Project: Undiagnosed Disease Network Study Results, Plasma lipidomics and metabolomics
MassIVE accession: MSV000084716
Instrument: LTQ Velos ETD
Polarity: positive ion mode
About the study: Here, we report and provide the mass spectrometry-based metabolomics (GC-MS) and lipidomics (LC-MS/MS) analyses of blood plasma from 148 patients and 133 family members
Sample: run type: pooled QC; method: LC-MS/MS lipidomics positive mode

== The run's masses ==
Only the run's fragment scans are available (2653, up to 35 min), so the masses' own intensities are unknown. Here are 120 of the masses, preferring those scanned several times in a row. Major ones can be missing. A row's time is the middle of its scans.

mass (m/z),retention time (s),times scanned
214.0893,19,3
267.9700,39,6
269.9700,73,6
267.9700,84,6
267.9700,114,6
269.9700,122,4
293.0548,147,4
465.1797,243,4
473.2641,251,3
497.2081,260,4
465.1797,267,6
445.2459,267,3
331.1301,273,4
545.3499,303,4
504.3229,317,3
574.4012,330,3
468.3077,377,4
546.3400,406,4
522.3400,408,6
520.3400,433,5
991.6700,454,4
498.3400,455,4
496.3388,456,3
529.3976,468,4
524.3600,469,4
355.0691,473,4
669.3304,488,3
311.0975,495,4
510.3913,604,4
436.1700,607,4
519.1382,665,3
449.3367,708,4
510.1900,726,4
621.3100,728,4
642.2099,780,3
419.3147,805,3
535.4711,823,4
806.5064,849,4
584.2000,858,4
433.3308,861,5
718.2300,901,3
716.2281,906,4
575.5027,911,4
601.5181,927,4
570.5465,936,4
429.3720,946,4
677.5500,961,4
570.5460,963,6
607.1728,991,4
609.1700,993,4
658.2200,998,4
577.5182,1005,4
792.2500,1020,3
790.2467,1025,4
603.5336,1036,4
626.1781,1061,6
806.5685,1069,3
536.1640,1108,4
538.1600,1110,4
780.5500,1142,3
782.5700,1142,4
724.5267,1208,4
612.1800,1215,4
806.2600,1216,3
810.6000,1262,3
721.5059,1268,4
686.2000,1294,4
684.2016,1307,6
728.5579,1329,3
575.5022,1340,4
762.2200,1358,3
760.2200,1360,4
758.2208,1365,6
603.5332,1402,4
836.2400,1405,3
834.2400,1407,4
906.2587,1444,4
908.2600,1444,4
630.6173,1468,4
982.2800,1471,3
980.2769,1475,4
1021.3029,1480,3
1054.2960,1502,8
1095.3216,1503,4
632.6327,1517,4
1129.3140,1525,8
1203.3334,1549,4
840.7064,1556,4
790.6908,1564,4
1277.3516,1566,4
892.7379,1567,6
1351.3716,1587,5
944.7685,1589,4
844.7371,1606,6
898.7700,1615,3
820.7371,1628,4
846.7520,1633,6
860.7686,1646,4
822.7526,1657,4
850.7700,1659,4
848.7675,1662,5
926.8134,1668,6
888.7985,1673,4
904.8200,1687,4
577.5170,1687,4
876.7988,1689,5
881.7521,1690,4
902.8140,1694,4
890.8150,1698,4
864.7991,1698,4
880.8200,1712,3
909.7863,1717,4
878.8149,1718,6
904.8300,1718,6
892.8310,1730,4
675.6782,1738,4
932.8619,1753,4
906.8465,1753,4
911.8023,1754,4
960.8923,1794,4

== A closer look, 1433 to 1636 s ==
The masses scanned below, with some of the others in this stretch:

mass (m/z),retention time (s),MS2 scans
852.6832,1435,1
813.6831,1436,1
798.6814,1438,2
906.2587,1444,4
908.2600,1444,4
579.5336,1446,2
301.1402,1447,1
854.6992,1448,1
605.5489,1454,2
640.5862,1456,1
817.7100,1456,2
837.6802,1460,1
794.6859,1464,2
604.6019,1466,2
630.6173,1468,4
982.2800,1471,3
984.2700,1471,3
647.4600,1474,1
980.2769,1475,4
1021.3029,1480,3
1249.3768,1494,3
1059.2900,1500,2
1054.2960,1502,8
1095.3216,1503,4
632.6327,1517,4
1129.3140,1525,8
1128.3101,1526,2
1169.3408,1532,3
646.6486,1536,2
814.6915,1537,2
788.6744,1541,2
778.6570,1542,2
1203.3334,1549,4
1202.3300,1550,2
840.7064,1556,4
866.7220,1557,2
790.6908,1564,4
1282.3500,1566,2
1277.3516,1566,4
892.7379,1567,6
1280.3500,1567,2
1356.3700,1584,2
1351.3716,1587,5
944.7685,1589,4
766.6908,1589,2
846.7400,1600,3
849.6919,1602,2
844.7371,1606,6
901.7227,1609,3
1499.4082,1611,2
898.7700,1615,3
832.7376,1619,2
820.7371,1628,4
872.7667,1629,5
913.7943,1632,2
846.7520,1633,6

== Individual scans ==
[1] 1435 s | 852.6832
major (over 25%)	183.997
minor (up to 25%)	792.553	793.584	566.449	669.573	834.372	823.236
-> Ion formula probably C50H95NO7P+. This scan alone may not settle the call. Much of the strong signal is not assigned to this ion.

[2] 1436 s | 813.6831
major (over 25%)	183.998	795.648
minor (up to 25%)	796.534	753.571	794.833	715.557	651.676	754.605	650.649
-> Ion formula C47H94N2O6P+; adduct and structure open. This scan alone may not settle the call.

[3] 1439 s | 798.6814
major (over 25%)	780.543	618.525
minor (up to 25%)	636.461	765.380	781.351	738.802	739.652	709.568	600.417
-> Ion formula C47H92NO8+; adduct and structure open. This scan alone may not settle the call.

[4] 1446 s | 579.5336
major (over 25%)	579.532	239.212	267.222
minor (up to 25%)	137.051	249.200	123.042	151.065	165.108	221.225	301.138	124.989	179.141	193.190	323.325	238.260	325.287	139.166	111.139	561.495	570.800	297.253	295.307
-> Ion formula C37H71O4+; adduct and structure open. This scan alone may not settle the call. Much of the strong signal is not assigned to this ion.

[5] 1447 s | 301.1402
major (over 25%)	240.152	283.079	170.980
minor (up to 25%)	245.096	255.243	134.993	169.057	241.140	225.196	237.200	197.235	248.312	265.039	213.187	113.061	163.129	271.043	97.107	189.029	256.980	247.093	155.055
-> Ion formula C16H22NaO4+; adduct and structure open. This ion alone may not settle the call.

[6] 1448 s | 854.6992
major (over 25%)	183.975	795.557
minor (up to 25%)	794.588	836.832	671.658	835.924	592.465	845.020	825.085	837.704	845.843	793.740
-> Ion formula probably C50H97NO7P+. This scan alone may not settle the call.

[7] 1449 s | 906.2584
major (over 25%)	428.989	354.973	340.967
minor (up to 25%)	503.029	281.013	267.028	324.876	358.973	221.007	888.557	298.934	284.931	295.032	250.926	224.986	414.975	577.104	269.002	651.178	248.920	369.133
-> Reads as siloxane background ion. This scan alone may not settle the call. Estimated probability 0.93.

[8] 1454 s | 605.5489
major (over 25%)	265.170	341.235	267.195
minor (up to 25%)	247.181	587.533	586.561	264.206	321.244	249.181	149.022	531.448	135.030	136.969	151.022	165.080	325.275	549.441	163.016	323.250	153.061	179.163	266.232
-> Ion formula C39H73O4+; adduct and structure open. This scan alone may not settle the call. Much of the strong signal is not assigned to this ion.

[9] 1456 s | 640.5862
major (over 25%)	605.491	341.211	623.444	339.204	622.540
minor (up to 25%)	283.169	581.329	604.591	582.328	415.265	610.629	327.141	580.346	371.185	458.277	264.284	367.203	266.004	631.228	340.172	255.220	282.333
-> Ion formula probably C39H78NO5+. Much of the strong signal is not assigned to this ion.

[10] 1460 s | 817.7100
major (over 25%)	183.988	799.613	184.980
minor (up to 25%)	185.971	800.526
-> Ion formula probably C47H98N2O6P+. This scan alone may not settle the call.

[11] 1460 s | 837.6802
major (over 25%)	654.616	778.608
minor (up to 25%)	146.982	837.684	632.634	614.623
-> Likely the lipid SM 42:1;O2 (C47H95N2O6P, [M+Na]+). Estimated probability 0.83.
Fragment ions:
m/z 837.684 precursor
m/z 778.608 C44H86NNaO6P+ loss of C3H9N
m/z 146.982 C2H5NaO4P+

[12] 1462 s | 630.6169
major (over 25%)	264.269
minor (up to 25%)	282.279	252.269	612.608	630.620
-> A weak lead: Cer 42:2;O2, C42H81NO3, [M+H-H2O]+. Estimated probability 0.67.
Fragment ions:
m/z 630.620 precursor
m/z 282.279 C18H36NO+
m/z 264.269 C18H34N+
m/z 252.269 C17H34N+

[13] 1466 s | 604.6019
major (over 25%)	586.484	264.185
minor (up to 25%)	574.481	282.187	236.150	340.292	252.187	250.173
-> Ion formula C40H78NO2+; adduct and structure open. This scan alone may not settle the call. Much of the strong signal is not assigned to this ion.

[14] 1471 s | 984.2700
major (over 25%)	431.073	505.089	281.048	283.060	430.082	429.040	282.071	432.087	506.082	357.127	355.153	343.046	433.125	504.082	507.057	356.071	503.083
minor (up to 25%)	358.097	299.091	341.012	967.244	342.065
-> Reads as siloxane background ion. This scan alone may not settle the call. Estimated probability 0.93.

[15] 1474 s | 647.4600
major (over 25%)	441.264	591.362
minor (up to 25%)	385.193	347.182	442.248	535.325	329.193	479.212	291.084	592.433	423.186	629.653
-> Ion formula probably C42H64O3P+. This scan alone may not settle the call. Much of the strong signal is not assigned to this ion.

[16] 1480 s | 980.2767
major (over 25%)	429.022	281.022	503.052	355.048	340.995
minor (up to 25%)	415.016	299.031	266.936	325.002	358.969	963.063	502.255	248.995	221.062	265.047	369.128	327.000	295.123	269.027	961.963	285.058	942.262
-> C45H51NNaO22+; most likely C45H51NO22 as [M+Na]+. No structure assigned. This scan alone may not settle the call. Estimated probability 0.88.
Fragment ions:
m/z 415.016 C15H11O14+
m/z 355.048 C9H16NaO13+

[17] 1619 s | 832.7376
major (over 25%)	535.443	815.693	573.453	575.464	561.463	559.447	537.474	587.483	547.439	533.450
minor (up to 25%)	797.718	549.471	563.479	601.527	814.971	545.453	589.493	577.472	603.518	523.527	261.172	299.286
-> Ion formula probably C52H98NO6+. Much of the strong signal is not assigned to this ion.

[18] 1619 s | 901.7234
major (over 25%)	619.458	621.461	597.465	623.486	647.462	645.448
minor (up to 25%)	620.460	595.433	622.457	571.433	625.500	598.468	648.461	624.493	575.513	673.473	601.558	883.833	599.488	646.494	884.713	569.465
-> Ion formula probably C57H98NaO6+. This scan alone may not settle the call.

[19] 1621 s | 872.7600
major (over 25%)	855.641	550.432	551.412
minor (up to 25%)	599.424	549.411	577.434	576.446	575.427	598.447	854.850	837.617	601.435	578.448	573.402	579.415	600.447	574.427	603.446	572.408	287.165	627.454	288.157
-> Ion formula C55H100NO6+; adduct and structure open. The selected precursor is its M+2 isotope peak.

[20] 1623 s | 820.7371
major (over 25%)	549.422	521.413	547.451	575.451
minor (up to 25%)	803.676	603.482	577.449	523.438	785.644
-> Ion formula C51H98NO6+; adduct and structure open. This scan alone may not settle the call. Much of the strong signal is not assigned to this ion.

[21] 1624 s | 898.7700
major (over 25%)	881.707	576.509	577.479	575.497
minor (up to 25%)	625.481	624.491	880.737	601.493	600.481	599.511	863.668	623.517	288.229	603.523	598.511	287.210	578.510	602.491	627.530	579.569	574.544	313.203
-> Ion formula probably C57H102NO6+. The selected precursor is its M+2 isotope peak.

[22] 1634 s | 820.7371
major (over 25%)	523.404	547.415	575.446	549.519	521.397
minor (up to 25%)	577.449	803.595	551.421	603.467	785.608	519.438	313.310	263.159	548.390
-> Ion formula probably C51H98NO6+. Much of the strong signal is not assigned to this ion.

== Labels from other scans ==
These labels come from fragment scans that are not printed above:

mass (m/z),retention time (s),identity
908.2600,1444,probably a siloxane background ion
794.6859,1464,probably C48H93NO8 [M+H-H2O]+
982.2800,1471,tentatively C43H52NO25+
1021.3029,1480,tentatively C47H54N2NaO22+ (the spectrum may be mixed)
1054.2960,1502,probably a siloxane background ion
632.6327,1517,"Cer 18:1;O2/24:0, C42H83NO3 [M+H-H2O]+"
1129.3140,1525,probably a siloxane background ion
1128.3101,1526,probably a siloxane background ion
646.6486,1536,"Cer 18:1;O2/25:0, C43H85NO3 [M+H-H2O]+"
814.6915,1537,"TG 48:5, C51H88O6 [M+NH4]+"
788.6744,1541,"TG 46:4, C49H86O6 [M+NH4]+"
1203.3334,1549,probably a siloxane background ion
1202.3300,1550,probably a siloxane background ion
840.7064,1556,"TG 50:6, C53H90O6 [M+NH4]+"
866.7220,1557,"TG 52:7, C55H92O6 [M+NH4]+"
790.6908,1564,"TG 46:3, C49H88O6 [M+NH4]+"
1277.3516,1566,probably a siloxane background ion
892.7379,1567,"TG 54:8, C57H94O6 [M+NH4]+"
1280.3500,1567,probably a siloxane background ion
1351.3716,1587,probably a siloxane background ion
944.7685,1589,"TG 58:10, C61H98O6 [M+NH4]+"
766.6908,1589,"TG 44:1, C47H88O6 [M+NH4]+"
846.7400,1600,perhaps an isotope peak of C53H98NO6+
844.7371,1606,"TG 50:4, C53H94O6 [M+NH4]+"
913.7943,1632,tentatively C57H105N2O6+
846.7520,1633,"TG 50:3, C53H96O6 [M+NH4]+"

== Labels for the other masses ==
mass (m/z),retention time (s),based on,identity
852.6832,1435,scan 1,tentatively C50H95NO7P+ (the spectrum may be mixed)
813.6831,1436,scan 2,probably C47H94N2O6P+
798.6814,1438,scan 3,probably C47H92NO8+
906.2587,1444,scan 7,probably a siloxane background ion
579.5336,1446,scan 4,probably C37H71O4+ (the spectrum may be mixed)
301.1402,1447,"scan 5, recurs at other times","probably C16H22NaO4+ (perhaps background, or a peak's tail)"
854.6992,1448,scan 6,tentatively C50H97NO7P+
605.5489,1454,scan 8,probably C39H73O4+ (the spectrum may be mixed)
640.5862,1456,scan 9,tentatively C39H78NO5+ (the spectrum may be mixed)
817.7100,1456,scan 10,tentatively C47H98N2O6P+
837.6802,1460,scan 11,"likely SM 42:1;O2, C47H95N2O6P [M+Na]+"
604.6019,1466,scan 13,probably C40H78NO2+ (the spectrum may be mixed)
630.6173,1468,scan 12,"tentatively Cer 42:2;O2, C42H81NO3 [M+H-H2O]+"
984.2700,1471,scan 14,probably a siloxane background ion
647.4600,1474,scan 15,tentatively C42H64O3P+ (the spectrum may be mixed)
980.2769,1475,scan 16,probably C45H51NO22 [M+Na]+
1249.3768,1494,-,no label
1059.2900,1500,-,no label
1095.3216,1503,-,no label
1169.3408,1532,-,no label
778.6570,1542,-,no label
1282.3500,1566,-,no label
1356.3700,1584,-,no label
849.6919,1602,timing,probably [M+Na]+ of the molecule that gives 844.7371 (TG 50:4)
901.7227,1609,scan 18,tentatively C57H98NaO6+
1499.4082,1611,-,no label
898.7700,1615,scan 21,perhaps an isotope peak of C57H102NO6+
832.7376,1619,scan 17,tentatively C52H98NO6+ (the spectrum may be mixed)
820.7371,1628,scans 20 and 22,probably C51H98NO6+ (the spectrum may be mixed)
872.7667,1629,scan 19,perhaps an isotope peak of C55H100NO6+

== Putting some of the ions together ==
- At 1606 s, 2 masses probably come from one molecule, TG 50:4 (C53H94O6): 844.7371 [M+NH4]+ and 849.6919 [M+Na]+.